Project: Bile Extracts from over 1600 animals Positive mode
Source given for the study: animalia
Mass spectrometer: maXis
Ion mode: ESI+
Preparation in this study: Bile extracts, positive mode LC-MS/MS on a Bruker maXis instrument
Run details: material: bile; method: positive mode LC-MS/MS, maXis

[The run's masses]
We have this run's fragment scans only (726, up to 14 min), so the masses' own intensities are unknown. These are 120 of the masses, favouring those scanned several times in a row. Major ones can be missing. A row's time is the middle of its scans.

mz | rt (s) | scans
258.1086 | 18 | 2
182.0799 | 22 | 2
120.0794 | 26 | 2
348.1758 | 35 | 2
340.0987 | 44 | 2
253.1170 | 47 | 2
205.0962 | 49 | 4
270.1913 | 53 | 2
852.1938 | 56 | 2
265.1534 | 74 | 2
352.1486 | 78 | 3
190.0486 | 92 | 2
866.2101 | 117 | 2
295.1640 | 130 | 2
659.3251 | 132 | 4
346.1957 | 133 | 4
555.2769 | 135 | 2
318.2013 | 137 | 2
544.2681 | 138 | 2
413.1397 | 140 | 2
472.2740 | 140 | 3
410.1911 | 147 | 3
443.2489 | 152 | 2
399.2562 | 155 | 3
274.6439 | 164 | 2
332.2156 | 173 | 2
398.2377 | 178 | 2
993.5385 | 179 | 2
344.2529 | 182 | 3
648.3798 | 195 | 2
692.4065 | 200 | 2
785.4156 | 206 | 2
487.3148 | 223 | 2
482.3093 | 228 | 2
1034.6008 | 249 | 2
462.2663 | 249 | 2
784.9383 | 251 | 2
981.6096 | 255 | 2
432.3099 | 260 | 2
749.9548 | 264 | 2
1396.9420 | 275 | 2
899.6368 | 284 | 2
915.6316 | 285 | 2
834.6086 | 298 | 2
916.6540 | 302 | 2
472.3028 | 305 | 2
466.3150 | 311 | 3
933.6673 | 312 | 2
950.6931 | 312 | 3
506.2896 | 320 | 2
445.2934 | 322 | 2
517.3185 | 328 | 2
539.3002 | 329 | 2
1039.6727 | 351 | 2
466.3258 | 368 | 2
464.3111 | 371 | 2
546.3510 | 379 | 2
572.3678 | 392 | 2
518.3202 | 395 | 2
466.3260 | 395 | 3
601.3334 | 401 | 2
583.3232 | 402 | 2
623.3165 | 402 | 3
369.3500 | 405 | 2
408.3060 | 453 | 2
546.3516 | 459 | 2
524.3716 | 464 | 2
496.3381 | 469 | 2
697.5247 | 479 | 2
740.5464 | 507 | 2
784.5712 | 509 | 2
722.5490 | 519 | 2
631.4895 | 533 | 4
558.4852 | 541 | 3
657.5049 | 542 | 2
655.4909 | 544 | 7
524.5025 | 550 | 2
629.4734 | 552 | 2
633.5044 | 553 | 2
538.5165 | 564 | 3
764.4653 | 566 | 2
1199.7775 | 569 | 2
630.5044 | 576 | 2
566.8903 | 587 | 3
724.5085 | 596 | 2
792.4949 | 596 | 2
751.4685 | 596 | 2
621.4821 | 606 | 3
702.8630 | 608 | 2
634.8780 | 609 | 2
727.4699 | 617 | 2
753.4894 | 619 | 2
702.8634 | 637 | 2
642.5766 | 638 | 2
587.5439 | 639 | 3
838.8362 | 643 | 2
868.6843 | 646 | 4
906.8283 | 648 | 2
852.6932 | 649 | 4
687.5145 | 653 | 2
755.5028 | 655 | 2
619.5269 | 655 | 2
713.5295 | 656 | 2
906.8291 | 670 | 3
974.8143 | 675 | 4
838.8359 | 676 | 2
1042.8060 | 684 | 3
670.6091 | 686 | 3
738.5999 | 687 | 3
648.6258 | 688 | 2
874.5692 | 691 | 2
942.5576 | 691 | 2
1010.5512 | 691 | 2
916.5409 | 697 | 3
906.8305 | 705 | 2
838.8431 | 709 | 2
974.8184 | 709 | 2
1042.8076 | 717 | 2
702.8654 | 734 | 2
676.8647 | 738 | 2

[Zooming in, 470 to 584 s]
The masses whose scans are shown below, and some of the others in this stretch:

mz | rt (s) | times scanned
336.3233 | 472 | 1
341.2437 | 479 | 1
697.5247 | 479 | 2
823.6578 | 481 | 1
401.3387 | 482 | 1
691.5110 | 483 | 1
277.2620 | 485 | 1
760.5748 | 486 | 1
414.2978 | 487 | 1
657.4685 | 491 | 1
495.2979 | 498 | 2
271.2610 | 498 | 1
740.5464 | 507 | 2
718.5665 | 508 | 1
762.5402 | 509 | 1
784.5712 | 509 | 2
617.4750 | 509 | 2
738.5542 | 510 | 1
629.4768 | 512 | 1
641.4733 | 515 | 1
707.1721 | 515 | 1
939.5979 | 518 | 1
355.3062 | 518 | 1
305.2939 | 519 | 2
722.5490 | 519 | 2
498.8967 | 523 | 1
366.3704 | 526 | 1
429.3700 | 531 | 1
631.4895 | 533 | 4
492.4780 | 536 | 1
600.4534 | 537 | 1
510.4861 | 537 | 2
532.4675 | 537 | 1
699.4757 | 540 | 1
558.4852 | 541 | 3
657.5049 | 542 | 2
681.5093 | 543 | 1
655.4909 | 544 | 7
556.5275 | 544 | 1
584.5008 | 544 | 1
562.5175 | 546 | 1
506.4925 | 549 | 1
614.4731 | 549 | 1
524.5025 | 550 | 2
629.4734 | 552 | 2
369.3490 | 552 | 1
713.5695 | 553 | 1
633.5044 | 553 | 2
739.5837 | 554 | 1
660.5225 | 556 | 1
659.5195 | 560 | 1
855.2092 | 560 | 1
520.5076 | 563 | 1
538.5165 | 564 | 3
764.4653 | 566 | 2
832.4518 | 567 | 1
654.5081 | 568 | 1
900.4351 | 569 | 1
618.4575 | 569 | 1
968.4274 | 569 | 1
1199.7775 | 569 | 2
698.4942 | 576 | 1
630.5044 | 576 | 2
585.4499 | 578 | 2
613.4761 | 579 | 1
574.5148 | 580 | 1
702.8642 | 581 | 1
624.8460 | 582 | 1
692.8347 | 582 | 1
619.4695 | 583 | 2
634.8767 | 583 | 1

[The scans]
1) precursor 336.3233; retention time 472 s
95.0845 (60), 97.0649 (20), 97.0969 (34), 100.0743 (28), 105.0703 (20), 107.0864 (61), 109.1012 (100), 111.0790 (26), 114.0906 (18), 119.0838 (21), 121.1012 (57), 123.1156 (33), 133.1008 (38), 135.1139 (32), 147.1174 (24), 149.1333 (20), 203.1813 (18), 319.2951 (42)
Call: Tentatively the lipid FA 22:2 amide (C22H41NO, [M+H]+).
Fragment ions: 133.1008 = C10H13+; 123.1156 = C9H15+; 121.1012 = C9H13+; 119.0838 = C9H11+; 114.0906 = C6H12NO+; 111.0790 = C7H11O+; 109.1012 = C8H13+; 105.0703 = C8H9+; 100.0743 = C5H10NO+; 97.0649 = C6H9O+; 95.0845 = C7H11+

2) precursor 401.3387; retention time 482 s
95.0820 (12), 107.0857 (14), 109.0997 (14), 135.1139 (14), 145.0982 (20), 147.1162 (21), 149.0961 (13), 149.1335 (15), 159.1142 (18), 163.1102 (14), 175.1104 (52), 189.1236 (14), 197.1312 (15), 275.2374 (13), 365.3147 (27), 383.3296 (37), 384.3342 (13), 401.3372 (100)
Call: Ion formula C27H45O2+; adduct and structure open.

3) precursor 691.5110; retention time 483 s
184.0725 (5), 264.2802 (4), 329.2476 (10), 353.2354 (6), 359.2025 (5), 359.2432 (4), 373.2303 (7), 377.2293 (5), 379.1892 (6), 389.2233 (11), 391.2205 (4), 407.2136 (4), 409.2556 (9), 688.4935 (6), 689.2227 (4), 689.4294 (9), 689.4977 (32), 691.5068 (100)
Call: Ion formula probably C39H72NaO8+. A better scan would help confirm this.

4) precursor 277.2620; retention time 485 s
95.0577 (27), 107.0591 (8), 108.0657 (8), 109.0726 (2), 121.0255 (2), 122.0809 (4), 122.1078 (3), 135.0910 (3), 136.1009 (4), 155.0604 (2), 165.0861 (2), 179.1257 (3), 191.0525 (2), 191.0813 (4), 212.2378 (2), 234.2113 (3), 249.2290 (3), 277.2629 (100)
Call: Ion formula probably C18H33N2+. A better scan would help confirm this.

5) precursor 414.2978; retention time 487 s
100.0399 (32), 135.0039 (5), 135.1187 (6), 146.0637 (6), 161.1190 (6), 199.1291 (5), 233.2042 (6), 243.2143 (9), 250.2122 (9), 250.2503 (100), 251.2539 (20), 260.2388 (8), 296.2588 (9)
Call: Ion C26H40NO3+, likely [M+H]+ of C26H39NO3; structure open.
Fragment ions: 296.2588 = C18H34NO2+; 250.2503 = C17H32N+; 100.0399 = C4H6NO2+

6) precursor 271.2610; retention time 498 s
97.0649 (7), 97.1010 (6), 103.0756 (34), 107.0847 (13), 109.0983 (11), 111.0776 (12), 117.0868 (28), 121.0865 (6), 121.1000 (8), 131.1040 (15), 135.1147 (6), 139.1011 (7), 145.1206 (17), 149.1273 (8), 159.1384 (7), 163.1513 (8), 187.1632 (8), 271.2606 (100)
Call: Likely Methyl hexadecanoate, CCCCCCCCCCCCCCCC(=O)OC or a close isomer (C17H34O2, [M+H]+).

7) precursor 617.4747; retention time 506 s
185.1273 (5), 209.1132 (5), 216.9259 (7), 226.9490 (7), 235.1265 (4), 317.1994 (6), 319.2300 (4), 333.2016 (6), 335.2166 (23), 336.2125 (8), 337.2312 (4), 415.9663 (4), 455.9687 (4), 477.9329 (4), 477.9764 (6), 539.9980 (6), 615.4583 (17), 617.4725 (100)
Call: Ion formula C36H66NaO6+; adduct and structure open. A better scan would help confirm this.

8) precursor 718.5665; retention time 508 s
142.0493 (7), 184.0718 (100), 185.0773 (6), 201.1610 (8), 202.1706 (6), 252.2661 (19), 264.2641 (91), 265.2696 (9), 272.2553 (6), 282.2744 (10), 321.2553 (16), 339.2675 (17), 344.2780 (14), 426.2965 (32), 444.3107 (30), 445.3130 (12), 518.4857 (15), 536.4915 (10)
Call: Fragments with one fitting formula: 142.0493 C6H8NO3+. Formula: undetermined. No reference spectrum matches.

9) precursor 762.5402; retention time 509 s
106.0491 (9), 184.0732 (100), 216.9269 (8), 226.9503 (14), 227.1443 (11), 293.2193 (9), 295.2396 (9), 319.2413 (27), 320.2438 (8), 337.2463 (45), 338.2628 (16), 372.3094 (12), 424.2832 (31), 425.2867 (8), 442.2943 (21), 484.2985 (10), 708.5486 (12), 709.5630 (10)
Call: [M+H]+ of PC O-36:7, C44H76NO7P (rule-based lipid annotation).
Fragment ions: 442.2943 = C27H40NO4+; 372.3094 = C21H42NO4+; 337.2463 = C17H38O4P+; 319.2413 = C24H31+; 106.0491 = C3H8NO3+

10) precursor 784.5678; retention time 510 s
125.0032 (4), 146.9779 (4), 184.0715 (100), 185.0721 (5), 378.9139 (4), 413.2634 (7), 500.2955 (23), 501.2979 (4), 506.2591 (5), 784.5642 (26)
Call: Ion formula probably C42H82NNaO8P+. What was isolated is the M+2 isotope of that ion.

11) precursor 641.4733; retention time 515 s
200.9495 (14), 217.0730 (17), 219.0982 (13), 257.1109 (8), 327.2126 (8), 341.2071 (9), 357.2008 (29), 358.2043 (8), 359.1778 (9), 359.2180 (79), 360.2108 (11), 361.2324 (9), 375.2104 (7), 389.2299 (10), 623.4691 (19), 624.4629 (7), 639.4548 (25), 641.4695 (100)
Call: Ion formula probably C40H65O6+. A better scan would help confirm this.

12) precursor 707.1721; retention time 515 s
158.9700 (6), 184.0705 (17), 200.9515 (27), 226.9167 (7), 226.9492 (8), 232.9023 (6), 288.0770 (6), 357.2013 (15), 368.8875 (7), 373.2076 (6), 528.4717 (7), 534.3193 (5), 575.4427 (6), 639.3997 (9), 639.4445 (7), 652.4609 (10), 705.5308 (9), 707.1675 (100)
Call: Reads as siloxane background ion. A better scan would help confirm this.

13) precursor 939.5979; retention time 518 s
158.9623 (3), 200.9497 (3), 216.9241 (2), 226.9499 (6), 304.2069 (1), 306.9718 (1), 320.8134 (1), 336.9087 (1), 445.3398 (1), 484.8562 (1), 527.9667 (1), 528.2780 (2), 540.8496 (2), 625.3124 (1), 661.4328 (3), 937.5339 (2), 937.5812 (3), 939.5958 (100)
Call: Ion formula probably C51H88O13P+. A better scan would help confirm this.

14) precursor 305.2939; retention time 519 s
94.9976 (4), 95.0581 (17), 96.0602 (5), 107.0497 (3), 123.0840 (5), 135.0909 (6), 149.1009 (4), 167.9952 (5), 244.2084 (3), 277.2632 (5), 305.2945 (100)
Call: Ion formula C20H37N2+; adduct and structure open. A better scan would help confirm this.

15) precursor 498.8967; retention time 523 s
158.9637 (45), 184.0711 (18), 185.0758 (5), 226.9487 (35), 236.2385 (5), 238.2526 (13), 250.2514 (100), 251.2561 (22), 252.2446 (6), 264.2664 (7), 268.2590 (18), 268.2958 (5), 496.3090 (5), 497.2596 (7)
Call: Reads as salt cluster ion. A better scan would help confirm this.

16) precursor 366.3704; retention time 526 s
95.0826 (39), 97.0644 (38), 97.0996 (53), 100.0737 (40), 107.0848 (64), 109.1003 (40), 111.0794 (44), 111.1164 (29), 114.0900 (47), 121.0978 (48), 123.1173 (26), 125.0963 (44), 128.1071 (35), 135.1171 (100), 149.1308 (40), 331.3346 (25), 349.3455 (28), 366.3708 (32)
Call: Tentatively the lipid FA 24:1 amide (C24H47NO, [M+H]+).
Fragment ions: 366.3708 = C24H48NO+ precursor; 349.3455 = C24H45O+ loss of NH3; 331.3346 = C24H43+ loss of H2O + NH3; 149.1308 = C11H17+; 135.1171 = C10H15+; 128.1071 = C7H14NO+; 125.0963 = C8H13O+; 123.1173 = C9H15+; 114.0900 = C6H12NO+; 111.1164 = C8H15+; 111.0794 = C7H11O+; 109.1003 = C8H13+; 107.0848 = C8H11+; 97.0996 = C7H13+; 97.0644 = C6H9O+

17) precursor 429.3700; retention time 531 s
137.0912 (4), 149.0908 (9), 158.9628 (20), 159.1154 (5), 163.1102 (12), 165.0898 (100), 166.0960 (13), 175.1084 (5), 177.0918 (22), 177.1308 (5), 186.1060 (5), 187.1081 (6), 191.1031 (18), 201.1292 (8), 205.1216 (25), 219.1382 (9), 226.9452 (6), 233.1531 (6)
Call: Ion formula C29H49O2+; adduct and structure open. A better scan would help confirm this.
Fragment ions: 233.1531 = C15H21O2+; 219.1382 = C14H19O2+; 205.1216 = C13H17O2+; 165.0898 = C10H13O2+; 163.1102 = C11H15O+; 159.1154 = C12H15+

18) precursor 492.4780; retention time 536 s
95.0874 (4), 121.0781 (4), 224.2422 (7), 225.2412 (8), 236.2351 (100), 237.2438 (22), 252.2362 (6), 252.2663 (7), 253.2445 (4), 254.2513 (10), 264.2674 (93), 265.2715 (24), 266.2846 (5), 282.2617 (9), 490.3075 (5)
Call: Cer 32:1;O2, C32H63NO3, [M+H-H2O]+; ceramide by its class-specific fragments.
Fragment ions: 266.2846 = C18H36N+; 264.2674 = C18H34N+; 252.2663 = C17H34N+; 236.2351 = C16H30N+

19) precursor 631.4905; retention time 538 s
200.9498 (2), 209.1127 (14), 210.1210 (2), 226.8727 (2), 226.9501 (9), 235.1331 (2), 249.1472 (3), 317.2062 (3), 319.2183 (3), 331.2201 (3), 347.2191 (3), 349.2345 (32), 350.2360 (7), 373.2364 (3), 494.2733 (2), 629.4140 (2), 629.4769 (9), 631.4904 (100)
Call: Ion formula probably C39H67O6+.
Fragment ions: 631.4904 = C39H67O6+ precursor; 373.2364 = C23H33O4+; 349.2345 = C21H33O4+; 347.2191 = C21H31O4+; 249.1472 = C15H21O3+; 235.1331 = C14H19O3+

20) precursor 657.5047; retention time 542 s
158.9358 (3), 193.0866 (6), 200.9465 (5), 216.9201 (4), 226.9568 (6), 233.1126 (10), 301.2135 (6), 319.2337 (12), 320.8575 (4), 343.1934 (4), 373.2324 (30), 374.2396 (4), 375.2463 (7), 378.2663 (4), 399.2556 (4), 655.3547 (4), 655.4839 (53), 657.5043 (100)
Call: Ion formula probably C39H70NaO6+.

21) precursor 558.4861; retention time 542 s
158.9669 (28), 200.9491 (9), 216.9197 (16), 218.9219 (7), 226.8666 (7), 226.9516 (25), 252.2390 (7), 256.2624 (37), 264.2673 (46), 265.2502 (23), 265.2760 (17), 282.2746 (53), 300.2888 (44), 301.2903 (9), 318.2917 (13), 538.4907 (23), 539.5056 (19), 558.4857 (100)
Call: Ion formula probably C36H64NO3+.

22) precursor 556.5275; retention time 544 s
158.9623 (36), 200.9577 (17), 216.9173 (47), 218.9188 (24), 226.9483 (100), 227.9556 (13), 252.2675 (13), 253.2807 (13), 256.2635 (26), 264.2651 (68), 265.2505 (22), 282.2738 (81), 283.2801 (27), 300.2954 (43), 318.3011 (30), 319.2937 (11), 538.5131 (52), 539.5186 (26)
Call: Ion formula C34H70NO4+; adduct and structure open. Much of the strong signal is not assigned to this ion.

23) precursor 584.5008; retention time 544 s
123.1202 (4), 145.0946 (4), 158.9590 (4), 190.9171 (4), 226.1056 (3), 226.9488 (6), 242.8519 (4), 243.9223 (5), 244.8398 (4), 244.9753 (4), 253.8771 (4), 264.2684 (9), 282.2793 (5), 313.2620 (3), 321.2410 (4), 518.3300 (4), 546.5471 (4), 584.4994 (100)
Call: Ion formula probably C38H66NO3+. A better scan would help confirm this.

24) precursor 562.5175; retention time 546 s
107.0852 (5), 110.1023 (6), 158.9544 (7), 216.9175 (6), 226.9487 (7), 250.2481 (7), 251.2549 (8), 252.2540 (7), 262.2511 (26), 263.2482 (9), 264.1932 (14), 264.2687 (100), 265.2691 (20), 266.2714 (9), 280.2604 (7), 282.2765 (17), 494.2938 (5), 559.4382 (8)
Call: Fragments are those of a ceramide. Mass fits Cer 18:1;O2/18:2, C36H67NO3, as [M+H]+.
Fragment ions: 282.2765 = C18H36NO+; 280.2604 = C18H34NO+; 264.2687 = C18H34N+; 264.1932 = C16H26NO2+; 262.2511 = C18H32N+; 107.0852 = C8H11+

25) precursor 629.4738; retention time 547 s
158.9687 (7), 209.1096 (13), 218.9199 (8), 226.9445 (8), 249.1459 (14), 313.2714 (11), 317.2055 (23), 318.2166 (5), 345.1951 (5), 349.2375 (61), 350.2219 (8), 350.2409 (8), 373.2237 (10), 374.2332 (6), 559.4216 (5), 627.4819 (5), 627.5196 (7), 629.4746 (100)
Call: Ion formula probably C37H66NaO6+.
Fragment ions: 629.4746 = C37H66NaO6+ precursor; 349.2375 = C21H33O4+; 317.2055 = C18H30NaO3+; 313.2714 = C19H37O3+

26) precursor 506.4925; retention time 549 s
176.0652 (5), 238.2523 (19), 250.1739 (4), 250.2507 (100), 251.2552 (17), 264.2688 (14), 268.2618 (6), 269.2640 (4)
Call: Ion C33H64NO2+, likely [M+H-H2O]+ of C33H65NO3; structure open. Likely class: Sphingolipids.
Fragment ions: 268.2618 = C17H34NO+; 264.2688 = C18H34N+; 250.2507 = C17H32N+; 238.2523 = C16H32N+

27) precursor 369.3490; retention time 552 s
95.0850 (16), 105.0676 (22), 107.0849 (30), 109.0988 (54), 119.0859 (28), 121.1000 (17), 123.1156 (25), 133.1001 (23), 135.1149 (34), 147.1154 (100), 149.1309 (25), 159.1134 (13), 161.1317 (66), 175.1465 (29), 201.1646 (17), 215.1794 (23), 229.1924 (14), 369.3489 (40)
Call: Ion C27H45+, likely [M+H-2H2O]+ of C27H48O2; structure open. Likely class: Steroids and steroid derivatives.
Chance of each structure for C27H48O2 [M+H-2H2O]+: 5-beta-cholestan-3-beta,6-beta-diol, CC(C)CCCC(C)C1CCC2C3CC(O)C4CC(O)CCC4(C)C3CCC12C: 0.13; CC(C)CCCC(C)C1CCC2C3CCC4CC(O)CC(O)C4(C)C3CCC12C: 0.06; 5beta-cholestane-3alpha,7alpha-diol, CC(C)CCCC(C)C1CCC2C3C(O)CC4CC(O)CCC4(C)C3CCC12C: 0.05; 5alpha-Hydroxycholesterol, CC(C)CCCC(C)C1CCC2C3CCC4(O)CC(O)CCC4(C)C3CCC12C: 0.05; other: 0.71
Fragment ions: 369.3489 = C27H45+ precursor; 229.1924 = C17H25+; 215.1794 = C16H23+; 175.1465 = C13H19+; 161.1317 = C12H17+; 149.1309 = C11H17+; 147.1154 = C11H15+; 135.1149 = C10H15+; 133.1001 = C10H13+; 123.1156 = C9H15+; 121.1000 = C9H13+; 119.0859 = C9H11+; 107.0849 = C8H11+; 95.0850 = C7H11+

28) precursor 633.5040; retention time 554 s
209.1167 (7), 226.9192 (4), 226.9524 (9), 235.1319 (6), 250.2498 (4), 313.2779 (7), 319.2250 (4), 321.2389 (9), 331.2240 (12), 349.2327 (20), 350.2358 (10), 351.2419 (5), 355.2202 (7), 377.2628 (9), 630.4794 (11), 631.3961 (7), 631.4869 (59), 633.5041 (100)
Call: Ion formula C37H70NaO6+; adduct and structure open. A better scan would help confirm this.

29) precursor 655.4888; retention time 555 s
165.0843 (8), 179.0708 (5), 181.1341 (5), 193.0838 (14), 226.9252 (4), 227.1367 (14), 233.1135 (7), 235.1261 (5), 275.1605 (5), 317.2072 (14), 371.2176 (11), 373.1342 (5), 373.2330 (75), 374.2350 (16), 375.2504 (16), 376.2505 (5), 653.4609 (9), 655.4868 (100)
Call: Ion formula probably C39H68NaO6+.
Fragment ions: 655.4868 = C39H68NaO6+ precursor; 371.2176 = C21H32NaO4+; 233.1135 = C12H18NaO3+

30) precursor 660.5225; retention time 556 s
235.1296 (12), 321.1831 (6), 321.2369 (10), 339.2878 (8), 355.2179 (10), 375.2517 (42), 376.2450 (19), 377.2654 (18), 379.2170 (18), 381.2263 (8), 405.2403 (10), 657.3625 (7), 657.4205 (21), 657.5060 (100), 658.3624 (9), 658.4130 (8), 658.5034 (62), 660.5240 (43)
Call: Ion formula probably C39H72NaO6+. What was isolated is the M+1 isotope of that ion.

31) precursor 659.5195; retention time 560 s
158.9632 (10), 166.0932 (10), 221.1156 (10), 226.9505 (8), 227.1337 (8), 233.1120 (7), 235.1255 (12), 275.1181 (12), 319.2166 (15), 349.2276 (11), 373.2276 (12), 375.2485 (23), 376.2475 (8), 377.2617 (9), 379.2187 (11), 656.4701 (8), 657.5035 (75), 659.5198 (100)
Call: Ion formula C39H72NaO6+; adduct and structure open. A better scan would help confirm this.

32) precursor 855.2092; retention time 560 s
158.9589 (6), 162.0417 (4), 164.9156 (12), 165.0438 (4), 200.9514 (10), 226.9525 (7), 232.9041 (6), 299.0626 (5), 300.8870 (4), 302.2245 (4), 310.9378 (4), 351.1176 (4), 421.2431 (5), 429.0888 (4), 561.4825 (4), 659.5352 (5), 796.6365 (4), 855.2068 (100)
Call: Ion formula probably C42H40NaO18+. A better scan would help confirm this.

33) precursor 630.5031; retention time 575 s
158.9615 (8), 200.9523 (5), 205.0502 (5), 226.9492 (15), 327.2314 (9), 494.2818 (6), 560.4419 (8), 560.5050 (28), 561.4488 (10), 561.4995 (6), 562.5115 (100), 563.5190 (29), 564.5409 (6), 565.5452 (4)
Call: Reads as inorganic or metal-containing ion.

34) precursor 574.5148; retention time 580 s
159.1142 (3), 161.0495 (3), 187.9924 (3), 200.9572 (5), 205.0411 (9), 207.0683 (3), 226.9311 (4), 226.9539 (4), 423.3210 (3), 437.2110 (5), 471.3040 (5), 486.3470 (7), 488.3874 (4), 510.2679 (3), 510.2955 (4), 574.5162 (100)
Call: Ion formula C35H69NNaO3+; adduct and structure open. Another ion of the same compound would help confirm this.

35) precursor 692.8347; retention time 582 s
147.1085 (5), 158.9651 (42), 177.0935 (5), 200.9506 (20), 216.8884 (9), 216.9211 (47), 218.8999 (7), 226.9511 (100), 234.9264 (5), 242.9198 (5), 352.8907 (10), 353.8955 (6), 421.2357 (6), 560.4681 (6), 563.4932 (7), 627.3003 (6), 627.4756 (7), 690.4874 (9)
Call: Reads as inorganic or metal-containing ion.

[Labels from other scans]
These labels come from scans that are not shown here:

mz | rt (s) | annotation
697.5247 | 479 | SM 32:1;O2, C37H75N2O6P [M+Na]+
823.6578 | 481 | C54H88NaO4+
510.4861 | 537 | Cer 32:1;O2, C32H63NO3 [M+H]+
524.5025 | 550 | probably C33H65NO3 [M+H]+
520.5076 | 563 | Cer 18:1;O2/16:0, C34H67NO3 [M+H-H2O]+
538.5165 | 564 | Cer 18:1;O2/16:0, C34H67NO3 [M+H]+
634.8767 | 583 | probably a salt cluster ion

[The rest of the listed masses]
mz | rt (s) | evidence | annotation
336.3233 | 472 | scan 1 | tentatively FA 22:2 amide, C22H41NO [M+H]+, usually a lab contaminant
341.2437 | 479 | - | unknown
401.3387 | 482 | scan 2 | probably C27H45O2+
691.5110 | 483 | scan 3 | tentatively C39H72NaO8+
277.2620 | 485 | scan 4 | tentatively C18H33N2+
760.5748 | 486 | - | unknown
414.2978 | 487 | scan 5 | probably C26H39NO3 [M+H]+
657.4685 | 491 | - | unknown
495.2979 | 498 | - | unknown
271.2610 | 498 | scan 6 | likely Methyl hexadecanoate or an isomer, C17H34O2 [M+H]+
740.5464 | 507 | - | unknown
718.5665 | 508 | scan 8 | unknown
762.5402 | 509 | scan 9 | PC O-36:7, C44H76NO7P [M+H]+
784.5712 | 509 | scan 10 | perhaps an isotope peak of C42H82NNaO8P+
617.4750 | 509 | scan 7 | probably C36H66NaO6+
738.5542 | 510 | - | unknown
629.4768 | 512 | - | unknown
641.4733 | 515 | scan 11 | tentatively C40H65O6+
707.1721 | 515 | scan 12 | probably a siloxane background ion
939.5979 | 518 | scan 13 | tentatively C51H88O13P+
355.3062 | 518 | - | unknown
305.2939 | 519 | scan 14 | probably C20H37N2+
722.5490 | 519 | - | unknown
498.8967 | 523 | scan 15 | probably a salt cluster ion
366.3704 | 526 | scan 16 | tentatively FA 24:1 amide, C24H47NO [M+H]+, usually a lab contaminant
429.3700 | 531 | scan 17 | probably C29H49O2+
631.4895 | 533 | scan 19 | tentatively C39H67O6+
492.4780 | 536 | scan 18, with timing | probably [M+H-H2O]+ of the molecule that gives 510.4861 (Cer 32:1;O2)
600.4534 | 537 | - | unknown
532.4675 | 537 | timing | probably [M+Na]+ of the molecule that gives 510.4861 (Cer 32:1;O2)
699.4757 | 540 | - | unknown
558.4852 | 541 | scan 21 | tentatively C36H64NO3+
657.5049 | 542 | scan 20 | tentatively C39H70NaO6+
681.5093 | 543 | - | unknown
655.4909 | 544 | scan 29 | tentatively C39H68NaO6+
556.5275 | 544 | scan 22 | probably C34H70NO4+ (the spectrum may be mixed)
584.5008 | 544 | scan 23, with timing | tentatively C38H66NO3+, though it may just be [M+Na]+ of the molecule that gives 562.5175 (Cer 18:1;O2/18:2)
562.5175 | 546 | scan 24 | Cer 18:1;O2/18:2, C36H67NO3 [M+H]+
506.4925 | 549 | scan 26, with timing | probably [M+H-H2O]+ of the molecule that gives 524.5025 (C33H65NO3)
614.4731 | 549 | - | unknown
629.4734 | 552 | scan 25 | tentatively C37H66NaO6+
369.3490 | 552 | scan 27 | probably C27H48O2 [M+H-2H2O]+
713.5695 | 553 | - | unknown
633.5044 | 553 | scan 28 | probably C37H70NaO6+
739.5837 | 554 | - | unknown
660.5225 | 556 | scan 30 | perhaps an isotope peak of C39H72NaO6+
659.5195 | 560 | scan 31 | probably C39H72NaO6+
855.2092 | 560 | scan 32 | tentatively C42H40NaO18+
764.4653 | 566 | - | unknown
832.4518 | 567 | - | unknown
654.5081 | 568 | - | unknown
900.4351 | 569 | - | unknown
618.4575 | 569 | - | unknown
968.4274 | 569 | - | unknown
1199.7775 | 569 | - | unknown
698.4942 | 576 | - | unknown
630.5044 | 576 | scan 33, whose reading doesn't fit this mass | unknown
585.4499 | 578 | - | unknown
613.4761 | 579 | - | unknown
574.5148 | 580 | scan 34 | probably C35H69NNaO3+
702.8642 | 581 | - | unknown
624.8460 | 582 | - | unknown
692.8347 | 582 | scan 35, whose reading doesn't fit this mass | unknown
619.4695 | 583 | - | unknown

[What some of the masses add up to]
- At 537 s, 3 masses probably come from one molecule, Cer 32:1;O2 (C32H63NO3): 510.4861 [M+H]+, 532.4675 [M+Na]+ and 492.4780 [M+H-H2O]+.
- At 550 s, 2 masses probably come from one molecule, C33H65NO3: 524.5025 [M+H]+ and 506.4925 [M+H-H2O]+.